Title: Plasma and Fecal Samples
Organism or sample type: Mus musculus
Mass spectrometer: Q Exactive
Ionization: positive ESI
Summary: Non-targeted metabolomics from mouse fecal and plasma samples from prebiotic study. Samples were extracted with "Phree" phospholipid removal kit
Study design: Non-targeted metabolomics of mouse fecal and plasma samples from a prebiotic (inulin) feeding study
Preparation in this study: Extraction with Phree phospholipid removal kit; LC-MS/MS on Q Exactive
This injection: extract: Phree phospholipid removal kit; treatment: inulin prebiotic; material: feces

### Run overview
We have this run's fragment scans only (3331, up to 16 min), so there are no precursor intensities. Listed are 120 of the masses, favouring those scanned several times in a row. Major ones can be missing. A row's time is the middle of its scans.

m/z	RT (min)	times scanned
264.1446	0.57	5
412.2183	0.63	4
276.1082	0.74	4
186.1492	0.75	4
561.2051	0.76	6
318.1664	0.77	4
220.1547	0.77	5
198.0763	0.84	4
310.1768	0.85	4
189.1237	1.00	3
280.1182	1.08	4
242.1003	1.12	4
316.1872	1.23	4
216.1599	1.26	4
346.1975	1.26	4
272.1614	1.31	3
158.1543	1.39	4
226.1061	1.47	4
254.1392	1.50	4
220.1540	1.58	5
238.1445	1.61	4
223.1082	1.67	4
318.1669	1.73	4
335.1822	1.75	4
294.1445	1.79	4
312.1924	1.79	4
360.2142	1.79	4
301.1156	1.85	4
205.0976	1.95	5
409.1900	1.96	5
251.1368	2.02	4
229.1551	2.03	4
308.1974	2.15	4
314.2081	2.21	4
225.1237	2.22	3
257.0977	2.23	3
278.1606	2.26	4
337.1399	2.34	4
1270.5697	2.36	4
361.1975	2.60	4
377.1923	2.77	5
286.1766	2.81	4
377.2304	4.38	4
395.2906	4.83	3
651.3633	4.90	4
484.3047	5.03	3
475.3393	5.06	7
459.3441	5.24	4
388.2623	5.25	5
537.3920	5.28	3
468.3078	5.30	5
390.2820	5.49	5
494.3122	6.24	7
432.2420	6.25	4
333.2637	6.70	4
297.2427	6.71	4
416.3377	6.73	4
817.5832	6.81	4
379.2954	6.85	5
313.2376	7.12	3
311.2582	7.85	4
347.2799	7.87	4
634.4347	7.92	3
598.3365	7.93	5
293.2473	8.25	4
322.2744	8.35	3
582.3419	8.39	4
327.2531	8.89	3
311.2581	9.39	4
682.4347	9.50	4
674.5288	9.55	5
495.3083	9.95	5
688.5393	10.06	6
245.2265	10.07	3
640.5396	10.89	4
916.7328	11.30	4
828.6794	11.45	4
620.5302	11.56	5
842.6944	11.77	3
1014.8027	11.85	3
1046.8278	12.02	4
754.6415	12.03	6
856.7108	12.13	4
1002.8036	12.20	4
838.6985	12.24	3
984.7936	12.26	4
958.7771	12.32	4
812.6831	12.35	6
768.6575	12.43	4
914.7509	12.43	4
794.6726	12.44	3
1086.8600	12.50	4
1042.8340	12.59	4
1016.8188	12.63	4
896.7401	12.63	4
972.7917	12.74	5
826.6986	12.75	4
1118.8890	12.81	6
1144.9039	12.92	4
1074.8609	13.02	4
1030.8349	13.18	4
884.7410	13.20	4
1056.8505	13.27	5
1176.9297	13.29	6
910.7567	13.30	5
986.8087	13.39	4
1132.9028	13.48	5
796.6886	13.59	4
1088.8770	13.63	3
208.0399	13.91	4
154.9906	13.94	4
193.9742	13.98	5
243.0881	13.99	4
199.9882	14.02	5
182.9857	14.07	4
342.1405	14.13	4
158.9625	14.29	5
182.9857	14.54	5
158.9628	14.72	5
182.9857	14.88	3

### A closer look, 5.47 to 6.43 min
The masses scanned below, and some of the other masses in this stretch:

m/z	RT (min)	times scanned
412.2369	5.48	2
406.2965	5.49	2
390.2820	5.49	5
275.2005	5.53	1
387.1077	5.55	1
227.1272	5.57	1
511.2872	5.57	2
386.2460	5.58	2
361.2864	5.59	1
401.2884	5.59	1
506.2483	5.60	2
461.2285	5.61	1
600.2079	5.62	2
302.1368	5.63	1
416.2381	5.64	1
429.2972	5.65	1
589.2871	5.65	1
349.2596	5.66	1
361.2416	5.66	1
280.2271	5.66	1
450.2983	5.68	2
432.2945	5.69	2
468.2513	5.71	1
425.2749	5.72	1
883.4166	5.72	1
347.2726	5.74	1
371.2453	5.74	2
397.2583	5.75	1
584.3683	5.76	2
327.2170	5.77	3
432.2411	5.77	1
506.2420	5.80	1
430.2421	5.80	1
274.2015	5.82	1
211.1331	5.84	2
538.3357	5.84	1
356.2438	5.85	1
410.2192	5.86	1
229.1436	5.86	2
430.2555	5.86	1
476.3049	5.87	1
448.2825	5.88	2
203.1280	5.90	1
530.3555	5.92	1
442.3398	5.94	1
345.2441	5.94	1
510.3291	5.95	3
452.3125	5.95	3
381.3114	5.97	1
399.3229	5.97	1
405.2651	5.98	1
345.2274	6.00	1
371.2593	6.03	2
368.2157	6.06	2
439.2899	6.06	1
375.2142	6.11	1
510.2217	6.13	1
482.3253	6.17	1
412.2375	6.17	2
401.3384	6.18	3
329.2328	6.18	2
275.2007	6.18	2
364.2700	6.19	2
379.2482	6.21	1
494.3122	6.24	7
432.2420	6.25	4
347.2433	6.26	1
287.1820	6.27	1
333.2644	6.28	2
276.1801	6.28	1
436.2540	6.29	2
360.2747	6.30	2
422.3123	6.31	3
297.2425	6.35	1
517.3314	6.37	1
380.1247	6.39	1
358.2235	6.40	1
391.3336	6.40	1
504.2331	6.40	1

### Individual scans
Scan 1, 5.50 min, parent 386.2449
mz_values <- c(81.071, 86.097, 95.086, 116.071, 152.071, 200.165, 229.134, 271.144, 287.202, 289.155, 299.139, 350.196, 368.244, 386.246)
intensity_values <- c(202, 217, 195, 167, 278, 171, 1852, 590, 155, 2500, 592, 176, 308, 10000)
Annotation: By mass alone: 116.071 C5H10NO2+, 95.086 C7H11+, 86.097 C5H12N+, 81.071 C6H9+. Ranked ion formulas (unconfirmed): C22H32N3O3+, score 0.20. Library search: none.

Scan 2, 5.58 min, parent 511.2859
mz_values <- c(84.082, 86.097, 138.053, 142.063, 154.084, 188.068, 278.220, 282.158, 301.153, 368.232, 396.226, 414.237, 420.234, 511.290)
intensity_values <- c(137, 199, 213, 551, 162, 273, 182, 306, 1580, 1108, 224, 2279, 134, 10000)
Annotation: By mass alone: 86.097 C5H12N+, 84.082 C5H10N+. Formula: undetermined. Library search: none.

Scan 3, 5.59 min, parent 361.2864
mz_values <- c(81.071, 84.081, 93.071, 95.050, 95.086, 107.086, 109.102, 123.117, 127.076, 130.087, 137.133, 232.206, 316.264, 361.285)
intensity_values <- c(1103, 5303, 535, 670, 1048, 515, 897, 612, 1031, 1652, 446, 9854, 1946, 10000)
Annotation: Tentative composition C22H37N2O2+.
Annotated peaks:
  81.071 = C6H9+
  84.081 = C5H10N+
  93.071 = C7H9+
  95.050 = C6H7O+
  95.086 = C7H11+
  107.086 = C8H11+
  109.102 = C8H13+
  123.117 = C9H15+
  127.076 = C7H11O2+
  130.087 = C6H12NO2+
  137.133 = C10H17+
  232.206 = C16H26N+ (loss of C6H11NO2)
  316.264 = C21H34NO+ (loss of CH3NO)
  361.285 = precursor

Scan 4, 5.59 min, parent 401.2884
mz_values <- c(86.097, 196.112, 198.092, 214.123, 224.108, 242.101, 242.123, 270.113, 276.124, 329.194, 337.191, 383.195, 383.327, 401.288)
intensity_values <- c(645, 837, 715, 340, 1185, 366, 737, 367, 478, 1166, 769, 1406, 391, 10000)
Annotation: By mass alone: 86.097 C5H12N+. Possible markers: 86.097 (leucine or isoleucine immonium). Formula: undetermined. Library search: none.

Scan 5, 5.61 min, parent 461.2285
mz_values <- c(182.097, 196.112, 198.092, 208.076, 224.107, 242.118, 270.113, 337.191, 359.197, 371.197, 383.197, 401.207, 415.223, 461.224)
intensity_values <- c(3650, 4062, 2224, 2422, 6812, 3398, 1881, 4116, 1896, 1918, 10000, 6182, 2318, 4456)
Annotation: Ion C24H33N2O7+, likely [M+H]+ of C24H32N2O7; structure open.
Annotated peaks:
  182.097 = C13H12N+
  196.112 = C14H14N+
  198.092 = C13H12NO+
  208.076 = C14H10NO+
  224.107 = C15H14NO+
  242.118 = C15H16NO2+
  270.113 = C16H16NO3+ (loss of C8H17NO4)
  337.191 = C21H25N2O2+ (loss of C3H8O5)
  359.197 = C20H27N2O4+ (loss of C4H6O3)
  371.197 = C21H27N2O4+ (loss of C3H6O3)
  383.197 = C22H27N2O4+ (loss of C2H6O3)
  401.207 = C22H29N2O5+ (loss of C2H4O2)
  415.223 = C23H31N2O5+ (loss of CH2O2)
  461.224 = precursor

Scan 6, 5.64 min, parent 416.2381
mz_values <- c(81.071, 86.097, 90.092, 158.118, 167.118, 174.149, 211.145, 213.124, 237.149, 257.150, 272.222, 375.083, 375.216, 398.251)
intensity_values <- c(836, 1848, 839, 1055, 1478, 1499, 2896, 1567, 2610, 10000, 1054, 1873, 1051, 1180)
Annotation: By mass alone: 167.118 C9H15N2O+, 90.092 C4H12NO+, 86.097 C5H12N+, 81.071 C6H9+. Possible markers: 86.097 (leucine or isoleucine immonium). Formula: undetermined. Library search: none.

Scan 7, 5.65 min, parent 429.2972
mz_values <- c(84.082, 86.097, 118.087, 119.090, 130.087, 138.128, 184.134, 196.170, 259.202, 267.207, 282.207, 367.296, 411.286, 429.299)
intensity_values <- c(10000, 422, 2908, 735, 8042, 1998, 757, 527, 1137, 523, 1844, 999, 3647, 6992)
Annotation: Tentative composition C22H41N2O6+. Another ion of the same compound would help confirm this.
Annotated peaks:
  84.082 = C5H10N+
  86.097 = C5H12N+
  118.087 = C5H12NO2+
  130.087 = C6H12NO2+
  138.128 = C9H16N+
  184.134 = C10H18NO2+
  196.170 = C12H22NO+
  259.202 = C13H27N2O3+ (loss of C9H14O3)
  267.207 = C15H27N2O2+ (loss of C7H14O4)
  282.207 = C16H28NO3+ (loss of C6H13NO3)
  367.296 = C21H39N2O3+ (loss of CH2O3)
  411.286 = C22H39N2O5+ (loss of H2O)
  429.299 = precursor

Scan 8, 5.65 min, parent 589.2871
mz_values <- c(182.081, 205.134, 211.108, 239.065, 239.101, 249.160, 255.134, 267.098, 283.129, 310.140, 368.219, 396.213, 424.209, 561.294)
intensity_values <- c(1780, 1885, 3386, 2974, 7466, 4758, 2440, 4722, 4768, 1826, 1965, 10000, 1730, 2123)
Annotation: Tentative composition C29H41N4O9+.
Annotated peaks:
  182.081 = C9H12NO3+
  205.134 = C12H17N2O+
  211.108 = C10H15N2O3+
  249.160 = C14H21N2O2+
  255.134 = C12H19N2O4+
  267.098 = C12H15N2O5+
  283.129 = C13H19N2O5+
  310.140 = C14H20N3O5+
  368.219 = C18H30N3O5+
  396.213 = C19H30N3O6+ (loss of C10H11NO3)
  424.209 = C20H30N3O7+ (loss of C9H11NO2)
  561.294 = C28H41N4O8+ (loss of CO)

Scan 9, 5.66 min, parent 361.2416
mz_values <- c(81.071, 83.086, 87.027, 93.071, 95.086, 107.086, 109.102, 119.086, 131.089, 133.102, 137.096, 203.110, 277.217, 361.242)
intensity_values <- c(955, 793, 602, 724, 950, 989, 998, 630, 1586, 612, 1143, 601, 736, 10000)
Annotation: By mass alone: 133.102 C10H13+, 119.086 C9H11+, 109.102 C8H13+, 107.086 C8H11+, 95.086 C7H11+, 93.071 C7H9+, 83.086 C6H11+, 81.071 C6H9+. Formula: undetermined. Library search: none.

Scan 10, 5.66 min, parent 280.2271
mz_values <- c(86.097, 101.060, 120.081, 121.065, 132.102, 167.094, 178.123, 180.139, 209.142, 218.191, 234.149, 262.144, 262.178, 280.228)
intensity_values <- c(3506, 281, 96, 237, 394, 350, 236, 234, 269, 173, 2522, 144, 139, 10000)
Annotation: By mass alone: 132.102 C6H14NO2+, 121.065 C8H9O+, 101.060 C5H9O2+, 86.097 C5H12N+. Possible markers: 86.097 (leucine or isoleucine immonium). Formula: undetermined. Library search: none.

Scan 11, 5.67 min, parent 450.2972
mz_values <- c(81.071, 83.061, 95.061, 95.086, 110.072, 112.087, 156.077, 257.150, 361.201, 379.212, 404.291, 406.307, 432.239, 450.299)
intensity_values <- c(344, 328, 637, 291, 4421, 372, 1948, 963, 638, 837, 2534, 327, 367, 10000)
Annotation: Ion C24H40N3O5+, likely [M+H]+ of C24H39N3O5; structure open. Class: Carboxylic acids and derivatives. This scan alone may not settle the call.
Annotated peaks:
  81.071 = C6H9+
  83.061 = C4H7N2+
  95.061 = C5H7N2+
  95.086 = C7H11+
  110.072 = C5H8N3+
  112.087 = C5H10N3+
  156.077 = C6H10N3O2+
  257.150 = C12H21N2O4+ (loss of C12H19NO)
  361.201 = C21H29O5+ (loss of C3H11N3)
  379.212 = C19H29N3O5+•
  404.291 = C23H38N3O3+ (loss of CH2O2)
  406.307 = C23H40N3O3+ (loss of CO2)
  450.299 = precursor

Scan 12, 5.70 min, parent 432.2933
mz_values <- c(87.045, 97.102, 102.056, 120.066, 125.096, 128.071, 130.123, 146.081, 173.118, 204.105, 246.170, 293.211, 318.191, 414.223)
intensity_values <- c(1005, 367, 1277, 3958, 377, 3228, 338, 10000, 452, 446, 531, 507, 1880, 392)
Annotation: Ion C22H42NO7+, likely [M+H]+ of C22H41NO7; structure open. This scan alone may not settle the call.
Annotated peaks:
  87.045 = C4H7O2+
  102.056 = C4H8NO2+
  120.066 = C4H10NO3+
  128.071 = C6H10NO2+
  146.081 = C6H12NO3+
  173.118 = C9H17O3+
  246.170 = C12H24NO4+ (loss of C10H18O3)
  318.191 = C15H28NO6+ (loss of C7H14O)

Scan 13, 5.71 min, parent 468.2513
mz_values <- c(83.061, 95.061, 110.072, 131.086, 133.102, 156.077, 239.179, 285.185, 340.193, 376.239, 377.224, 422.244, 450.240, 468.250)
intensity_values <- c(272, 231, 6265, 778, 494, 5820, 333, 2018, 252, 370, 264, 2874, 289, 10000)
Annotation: Ion C26H34N3O5+, likely [M+H]+ of C26H33N3O5; structure open.
Annotated peaks:
  83.061 = C4H7N2+
  110.072 = C5H8N3+
  131.086 = C10H11+
  133.102 = C10H13+
  156.077 = C6H10N3O2+
  239.179 = C18H23+
  285.185 = C19H25O2+ (loss of C7H9N3O3)
  340.193 = C21H26NO3+ (loss of C5H8N2O2)
  376.239 = C24H30N3O+ (loss of C2H4O4)
  377.224 = C24H29N2O2+ (loss of C2H5NO3)
  422.244 = C25H32N3O3+ (loss of CH2O2)
  450.240 = C26H32N3O4+ (loss of H2O)
  468.250 = precursor

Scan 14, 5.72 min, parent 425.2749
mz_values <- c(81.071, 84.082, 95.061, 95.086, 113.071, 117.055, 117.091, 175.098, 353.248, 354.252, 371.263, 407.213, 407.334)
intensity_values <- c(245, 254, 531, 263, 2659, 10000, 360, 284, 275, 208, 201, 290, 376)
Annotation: Ion C20H41O9+, likely [M+H]+ of C20H40O9; structure open.
Annotated peaks:
  117.055 = C5H9O3+

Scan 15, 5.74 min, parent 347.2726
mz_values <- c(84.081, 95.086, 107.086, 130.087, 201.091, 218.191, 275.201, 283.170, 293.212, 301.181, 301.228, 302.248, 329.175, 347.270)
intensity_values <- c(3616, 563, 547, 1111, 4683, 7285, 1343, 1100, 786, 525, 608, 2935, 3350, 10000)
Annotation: Tentative composition C21H35N2O2+.
Annotated peaks:
  84.081 = C5H10N+
  95.086 = C7H11+
  107.086 = C8H11+
  130.087 = C6H12NO2+
  218.191 = C15H24N+ (loss of C6H11NO2)
  275.201 = C18H27O2+ (loss of C3H8N2)
  301.228 = C19H29N2O+ (loss of C2H6O)
  302.248 = C20H32NO+ (loss of CH3NO)
  347.270 = precursor

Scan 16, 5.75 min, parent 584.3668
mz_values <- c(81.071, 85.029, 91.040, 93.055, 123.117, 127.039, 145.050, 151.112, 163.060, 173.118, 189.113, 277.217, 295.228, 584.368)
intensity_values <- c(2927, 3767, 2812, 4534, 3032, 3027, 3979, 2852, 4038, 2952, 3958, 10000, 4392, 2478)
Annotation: Ion C27H54NO12+, likely [M+NH4]+ of C27H50O12; structure open.
Annotated peaks:
  81.071 = C6H9+
  85.029 = C4H5O2+
  91.040 = C3H7O3+
  93.055 = C3H9O3+
  123.117 = C9H15+
  127.039 = C6H7O3+
  145.050 = C6H9O4+
  151.112 = C10H15O+
  163.060 = C6H11O5+
  173.118 = C9H17O3+
  189.113 = C9H17O4+
  277.217 = C18H29O2+
  295.228 = C18H31O3+
  584.368 = precursor

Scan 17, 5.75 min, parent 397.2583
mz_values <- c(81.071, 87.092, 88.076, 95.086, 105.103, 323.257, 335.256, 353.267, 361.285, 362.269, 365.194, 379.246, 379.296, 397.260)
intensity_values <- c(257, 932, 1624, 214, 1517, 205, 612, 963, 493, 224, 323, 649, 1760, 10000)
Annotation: By mass alone: 105.103 C4H13N2O+, 95.086 C7H11+, 88.076 C4H10NO+, 87.092 C4H11N2+, 81.071 C6H9+. Formula: undetermined. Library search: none.

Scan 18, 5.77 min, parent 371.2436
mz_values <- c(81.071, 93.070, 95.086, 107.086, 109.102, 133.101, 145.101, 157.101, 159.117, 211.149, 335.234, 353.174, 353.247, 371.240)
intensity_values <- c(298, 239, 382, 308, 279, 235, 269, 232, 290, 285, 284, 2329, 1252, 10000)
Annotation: By mass alone: 159.117 C12H15+, 157.101 C12H13+, 145.101 C11H13+, 133.101 C10H13+, 109.102 C8H13+, 107.086 C8H11+, 95.086 C7H11+, 93.070 C7H9+, 81.071 C6H9+. Formula: undetermined. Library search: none.

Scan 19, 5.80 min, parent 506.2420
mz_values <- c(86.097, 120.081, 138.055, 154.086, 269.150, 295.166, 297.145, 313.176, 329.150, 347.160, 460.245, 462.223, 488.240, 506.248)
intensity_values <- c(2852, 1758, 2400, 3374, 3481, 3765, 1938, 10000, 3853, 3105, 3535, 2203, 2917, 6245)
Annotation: By mass alone: 120.081 C8H10N+, 86.097 C5H12N+. Possible markers: 120.081 (phenylalanine immonium), 86.097 (leucine or isoleucine immonium). Formula: undetermined. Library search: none.

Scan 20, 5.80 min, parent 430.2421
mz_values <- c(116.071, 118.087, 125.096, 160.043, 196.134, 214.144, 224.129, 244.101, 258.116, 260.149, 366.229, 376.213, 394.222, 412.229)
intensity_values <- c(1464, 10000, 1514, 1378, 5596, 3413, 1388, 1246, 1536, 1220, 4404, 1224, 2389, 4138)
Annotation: Ion C21H36NO8+, likely [M+H]+ of C21H35NO8; structure open.
Annotated peaks:
  116.071 = C5H10NO2+
  118.087 = C5H12NO2+
  125.096 = C8H13O+
  196.134 = C11H18NO2+
  214.144 = C11H20NO3+
  224.129 = C12H18NO3+
  260.149 = C12H22NO5+ (loss of C9H14O3)
  366.229 = C20H32NO5+ (loss of CH2O2 + H2O)
  376.213 = C21H30NO5+ (loss of 3 H2O)
  394.222 = C21H32NO6+ (loss of 2 H2O)

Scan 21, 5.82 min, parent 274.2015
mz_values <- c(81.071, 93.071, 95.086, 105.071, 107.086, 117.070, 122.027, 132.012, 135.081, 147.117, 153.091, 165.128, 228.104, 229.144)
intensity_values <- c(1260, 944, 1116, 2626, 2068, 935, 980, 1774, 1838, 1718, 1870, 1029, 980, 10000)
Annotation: Tentative composition C14H28NO4+. This scan alone may not settle the call.
Annotated peaks:
  81.071 = C6H9+ (loss of C8H19NO4)
  93.071 = C7H9+
  95.086 = C7H11+ (loss of C7H17NO4)
  105.071 = C8H9+
  107.086 = C8H11+
  117.070 = C9H9+
  135.081 = C9H11O+
  147.117 = C11H15+
  165.128 = C11H17O+
  229.144 = C12H21O4+ (loss of C2H7N)

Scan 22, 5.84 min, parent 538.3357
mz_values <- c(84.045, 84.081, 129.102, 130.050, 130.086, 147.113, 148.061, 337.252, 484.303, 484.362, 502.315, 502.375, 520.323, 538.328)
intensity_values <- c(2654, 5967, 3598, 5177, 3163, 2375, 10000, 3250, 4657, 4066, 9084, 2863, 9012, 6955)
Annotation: Ion C29H48NO8+, likely [M+H]+ of C29H47NO8; structure open. Class: Steroids and steroid derivatives. This scan alone may not settle the call.
Annotated peaks:
  84.045 = C4H6NO+
  84.081 = C5H10N+
  130.050 = C5H8NO3+
  130.086 = C6H12NO2+
  148.061 = C5H10NO4+
  484.303 = C26H44O8+•

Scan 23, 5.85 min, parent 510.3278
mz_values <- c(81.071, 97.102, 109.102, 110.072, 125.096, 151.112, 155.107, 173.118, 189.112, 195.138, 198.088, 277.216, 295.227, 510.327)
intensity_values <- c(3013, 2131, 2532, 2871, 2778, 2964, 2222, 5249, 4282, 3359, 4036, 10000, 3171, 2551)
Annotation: Ion C24H48NO10+, likely [M+NH4]+ of C24H44O10; structure open.
Annotated peaks:
  81.071 = C6H9+
  97.102 = C7H13+
  109.102 = C8H13+
  125.096 = C8H13O+
  151.112 = C10H15O+
  155.107 = C9H15O2+
  173.118 = C9H17O3+
  189.112 = C9H17O4+
  195.138 = C12H19O2+
  277.216 = C18H29O2+
  510.327 = precursor

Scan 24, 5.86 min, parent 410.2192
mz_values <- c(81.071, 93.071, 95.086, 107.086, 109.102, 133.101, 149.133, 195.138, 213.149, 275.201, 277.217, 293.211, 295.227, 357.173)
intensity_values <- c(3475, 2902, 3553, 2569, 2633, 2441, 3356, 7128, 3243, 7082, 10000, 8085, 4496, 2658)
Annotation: Ranked ion formulas (unconfirmed): C21H32NO7+, score 0.62. Top candidate: [M+H]+ of C21H31NO7. Assuming C21H32NO7+: assigned product ions: 295.227 C18H31O3+, 293.211 C18H29O3+, 277.217 C18H29O2+, 275.201 C18H27O2+, 213.149 C12H21O3+, 195.138 C12H19O2+, 149.133 C11H17+, 133.101 C10H13+, 109.102 C8H13+, 107.086 C8H11+, 95.086 C7H11+, 93.071 C7H9+, 81.071 C6H9+. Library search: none.

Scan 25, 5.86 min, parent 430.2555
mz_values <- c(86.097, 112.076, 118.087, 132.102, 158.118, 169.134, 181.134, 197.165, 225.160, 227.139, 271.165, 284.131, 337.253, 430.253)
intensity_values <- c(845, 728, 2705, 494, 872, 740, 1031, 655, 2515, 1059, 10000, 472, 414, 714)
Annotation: By mass alone: 118.087 C5H12NO2+, 112.076 C6H10NO+, 86.097 C5H12N+. Ranked ion formulas (unconfirmed): C20H36N3O7+, score 0.30. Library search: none.

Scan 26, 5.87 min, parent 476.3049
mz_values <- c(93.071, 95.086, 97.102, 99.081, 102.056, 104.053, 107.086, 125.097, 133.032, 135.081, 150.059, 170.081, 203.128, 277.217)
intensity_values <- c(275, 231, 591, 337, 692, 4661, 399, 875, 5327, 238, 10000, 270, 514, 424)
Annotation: Ranked ion formulas (unconfirmed): C24H46NO6S+, score 0.83. Assuming C24H46NO6S+: fragments: 277.217 C18H29O2+, 203.128 C10H19O4+, 150.059 C5H12NO2S+, 133.032 C5H9O2S+, 125.097 C8H13O+, 104.053 C4H10NS+, 102.056 C4H8NO2+, 97.102 C7H13+. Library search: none.

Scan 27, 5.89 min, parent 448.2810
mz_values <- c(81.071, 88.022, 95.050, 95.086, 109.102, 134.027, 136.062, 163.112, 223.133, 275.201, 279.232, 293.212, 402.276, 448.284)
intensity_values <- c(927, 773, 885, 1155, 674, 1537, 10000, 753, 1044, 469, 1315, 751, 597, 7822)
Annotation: By mass alone: 109.102 C8H13+, 95.086 C7H11+, 95.050 C6H7O+, 81.071 C6H9+. Formula: undetermined. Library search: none.

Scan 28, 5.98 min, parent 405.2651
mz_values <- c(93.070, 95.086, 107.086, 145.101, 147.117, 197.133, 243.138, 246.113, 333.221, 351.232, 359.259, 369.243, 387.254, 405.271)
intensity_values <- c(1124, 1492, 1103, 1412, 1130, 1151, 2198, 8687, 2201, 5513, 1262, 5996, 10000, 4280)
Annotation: Ion C24H37O5+, likely [M+H]+ of C24H36O5; structure open. Class: Steroids and steroid derivatives.
Possible structures for C24H36O5 [M+H]+ (probability):
  12alpha-hydroxy-3,7-diketocholanic acid, CC(CCC(=O)O)C1CCC2C3C(=O)CC4CC(=O)CCC4(C)C3CC(O)C12C (15%)
  3alpha,12alpha-Dihydroxy-6-oxo-5beta-chol-7-en-24-oic Acid, CC(CCC(=O)O)C1CCC2C3=CC(=O)C4CC(O)CCC4(C)C3CC(O)C21C (9%)
  6,7-diketolithocholic acid, CC(CCC(=O)O)C1CCC2C3C(=O)C(=O)C4CC(O)CCC4(C)C3CCC12C (4%)
  3alpha-Hydroxy-1,7-dioxo-5beta-cholan-24-oic Acid, CC(CCC(=O)O)C1CCC2C3C(=O)CC4CC(O)CC(=O)C4(C)C3CCC12C (4%)
  2beta,3beta-Dihydroxy-6-oxo-5alpha-chol-7-en-24-oic acid, CC(CCC(=O)O)C1CCC2C3=CC(=O)C4CC(O)C(O)CC4(C)C3CCC21C (3%)
  something else (65%)
Annotated peaks:
  93.070 = C7H9+
  95.086 = C7H11+
  107.086 = C8H11+
  145.101 = C11H13+
  147.117 = C11H15+
  197.133 = C15H17+
  243.138 = C16H19O2+ (loss of C8H18O3)
  333.221 = C24H29O+
  351.232 = C24H31O2+ (loss of 3 H2O)
  359.259 = C23H35O3+ (loss of CH2O2)
  369.243 = C24H33O3+ (loss of 2 H2O)
  387.254 = C24H35O4+ (loss of H2O)

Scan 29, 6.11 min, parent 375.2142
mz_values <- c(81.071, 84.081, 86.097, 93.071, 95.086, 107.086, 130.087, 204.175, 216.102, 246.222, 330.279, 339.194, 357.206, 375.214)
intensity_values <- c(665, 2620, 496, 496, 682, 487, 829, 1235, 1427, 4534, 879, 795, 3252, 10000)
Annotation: Neutral losses: 2 H2O to 339.194. By mass alone: 130.087 C6H12NO2+, 107.086 C8H11+, 95.086 C7H11+, 93.071 C7H9+, 86.097 C5H12N+, 84.081 C5H10N+, 81.071 C6H9+. Possible markers: 84.081 (lysine or pipecolate immonium). Formula: undetermined. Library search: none.

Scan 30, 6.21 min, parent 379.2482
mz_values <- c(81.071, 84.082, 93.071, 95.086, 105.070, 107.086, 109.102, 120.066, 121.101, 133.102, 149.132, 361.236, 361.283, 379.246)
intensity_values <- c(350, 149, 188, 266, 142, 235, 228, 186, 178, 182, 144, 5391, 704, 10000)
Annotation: Ion C20H36NaO5+, likely [M+Na]+ of C20H36O5; structure open.
Annotated peaks:
  81.071 = C6H9+
  95.086 = C7H11+
  107.086 = C8H11+
  109.102 = C8H13+
  361.236 = C20H34NaO4+ (loss of H2O)
  379.246 = precursor

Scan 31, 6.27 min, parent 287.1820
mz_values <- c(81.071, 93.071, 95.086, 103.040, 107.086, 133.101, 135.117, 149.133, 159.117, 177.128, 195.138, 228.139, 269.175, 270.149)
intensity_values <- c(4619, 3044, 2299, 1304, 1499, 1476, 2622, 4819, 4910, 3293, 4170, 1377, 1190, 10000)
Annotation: By mass alone: 159.117 C12H15+, 149.133 C11H17+, 135.117 C10H15+, 133.101 C10H13+, 107.086 C8H11+, 95.086 C7H11+, 93.071 C7H9+, 81.071 C6H9+. Formula: undetermined. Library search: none.

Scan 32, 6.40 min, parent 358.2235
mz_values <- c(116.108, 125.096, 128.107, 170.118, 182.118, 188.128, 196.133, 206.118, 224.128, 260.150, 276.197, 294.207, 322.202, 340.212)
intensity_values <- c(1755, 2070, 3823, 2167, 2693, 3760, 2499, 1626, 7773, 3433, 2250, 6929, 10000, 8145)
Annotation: Ion C18H32NO6+, likely [M+H]+ of C18H31NO6; structure open.
Annotated peaks:
  116.108 = C6H14NO+
  125.096 = C8H13O+
  128.107 = C7H14NO+
  170.118 = C9H16NO2+ (loss of C9H16O4)
  182.118 = C10H16NO2+ (loss of C8H16O4)
  188.128 = C9H18NO3+ (loss of C9H14O3)
  196.133 = C11H18NO2+ (loss of C7H14O4)
  224.128 = C12H18NO3+ (loss of C6H14O3)
  260.150 = C12H22NO5+ (loss of C6H10O)
  276.197 = C17H26NO2+
  294.207 = C17H28NO3+ (loss of CH2O2 + H2O)
  322.202 = C18H28NO4+ (loss of 2 H2O)
  340.212 = C18H30NO5+ (loss of H2O)

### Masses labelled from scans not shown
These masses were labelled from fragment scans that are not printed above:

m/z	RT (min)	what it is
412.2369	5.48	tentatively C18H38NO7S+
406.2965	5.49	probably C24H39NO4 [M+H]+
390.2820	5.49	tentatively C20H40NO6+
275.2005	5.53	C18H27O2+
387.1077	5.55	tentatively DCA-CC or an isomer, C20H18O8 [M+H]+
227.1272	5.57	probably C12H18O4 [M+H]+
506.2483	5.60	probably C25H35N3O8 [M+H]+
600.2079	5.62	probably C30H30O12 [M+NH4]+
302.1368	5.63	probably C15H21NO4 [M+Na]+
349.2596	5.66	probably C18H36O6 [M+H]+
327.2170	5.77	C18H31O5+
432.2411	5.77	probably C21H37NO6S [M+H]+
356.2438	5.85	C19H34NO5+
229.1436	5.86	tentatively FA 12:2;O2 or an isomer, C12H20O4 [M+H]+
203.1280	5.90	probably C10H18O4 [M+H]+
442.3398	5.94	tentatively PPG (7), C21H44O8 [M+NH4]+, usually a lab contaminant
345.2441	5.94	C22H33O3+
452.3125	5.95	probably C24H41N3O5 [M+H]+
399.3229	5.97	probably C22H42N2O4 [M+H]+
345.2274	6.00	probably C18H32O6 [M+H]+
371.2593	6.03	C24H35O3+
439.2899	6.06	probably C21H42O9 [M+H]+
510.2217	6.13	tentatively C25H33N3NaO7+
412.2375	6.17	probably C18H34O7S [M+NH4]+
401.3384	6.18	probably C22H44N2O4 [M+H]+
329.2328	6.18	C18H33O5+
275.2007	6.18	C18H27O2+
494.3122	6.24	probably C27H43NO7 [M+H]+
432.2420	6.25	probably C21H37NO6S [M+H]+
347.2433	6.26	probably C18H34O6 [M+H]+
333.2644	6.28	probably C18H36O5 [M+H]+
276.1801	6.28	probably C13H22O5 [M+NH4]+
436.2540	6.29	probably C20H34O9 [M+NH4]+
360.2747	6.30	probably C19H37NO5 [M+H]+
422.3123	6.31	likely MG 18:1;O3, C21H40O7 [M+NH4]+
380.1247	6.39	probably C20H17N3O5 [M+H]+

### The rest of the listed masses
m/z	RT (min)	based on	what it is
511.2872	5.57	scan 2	unknown
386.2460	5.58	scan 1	unknown
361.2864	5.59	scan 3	tentatively C22H37N2O2+
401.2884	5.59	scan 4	unknown
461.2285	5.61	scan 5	probably C24H32N2O7 [M+H]+
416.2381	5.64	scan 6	unknown
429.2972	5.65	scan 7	tentatively C22H41N2O6+
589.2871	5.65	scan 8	tentatively C29H41N4O9+
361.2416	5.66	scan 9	unknown
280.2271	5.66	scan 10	unknown
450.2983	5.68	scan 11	probably C24H39N3O5 [M+H]+
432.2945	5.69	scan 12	probably C22H41NO7 [M+H]+
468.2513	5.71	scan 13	probably C26H33N3O5 [M+H]+
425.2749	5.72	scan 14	probably C20H40O9 [M+H]+
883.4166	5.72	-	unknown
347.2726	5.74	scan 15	tentatively C21H35N2O2+
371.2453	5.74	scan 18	unknown
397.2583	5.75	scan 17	unknown
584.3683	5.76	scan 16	probably C27H50O12 [M+NH4]+
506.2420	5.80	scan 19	unknown
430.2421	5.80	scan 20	probably C21H35NO8 [M+H]+
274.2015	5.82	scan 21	tentatively C14H28NO4+
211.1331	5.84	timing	probably [M+H-H2O]+ of the molecule that gives 229.1436 (tentatively FA 12:2;O2 or an isomer)
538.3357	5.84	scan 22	probably C29H47NO8 [M+H]+
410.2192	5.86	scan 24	unknown
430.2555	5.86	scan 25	unknown
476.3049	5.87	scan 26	unknown
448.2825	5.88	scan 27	unknown
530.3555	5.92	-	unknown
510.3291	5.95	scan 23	probably C24H44O10 [M+NH4]+
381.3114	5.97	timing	probably [M+H-H2O]+ of the molecule that gives 399.3229 (C22H42N2O4)
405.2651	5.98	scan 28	probably C24H36O5 [M+H]+
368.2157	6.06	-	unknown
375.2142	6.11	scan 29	unknown
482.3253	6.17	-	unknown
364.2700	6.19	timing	probably [M+NH4]+ of the molecule that gives 347.2433 (C18H34O6)
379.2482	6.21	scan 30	probably C20H36O5 [M+Na]+
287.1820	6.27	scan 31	unknown
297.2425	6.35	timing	probably [M+H-2H2O]+ of the molecule that gives 333.2644 (C18H36O5)
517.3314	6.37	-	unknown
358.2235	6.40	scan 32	probably C18H31NO6 [M+H]+
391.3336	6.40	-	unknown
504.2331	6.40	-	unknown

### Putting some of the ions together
- At 5.86 min, 2 masses probably come from one molecule, tentatively FA 12:2;O2 or an isomer (C12H20O4): 229.1436 [M+H]+ and 211.1331 [M+H-H2O]+.
- At 5.97 min, 2 masses probably come from one molecule, C22H42N2O4: 399.3229 [M+H]+ and 381.3114 [M+H-H2O]+.
- At 6.26 min, 2 masses probably come from one molecule, C18H34O6: 347.2433 [M+H]+ and 364.2700 [M+NH4]+.
- At 6.28 min, 2 masses probably come from one molecule, C18H36O5: 333.2644 [M+H]+ and 297.2425 [M+H-2H2O]+.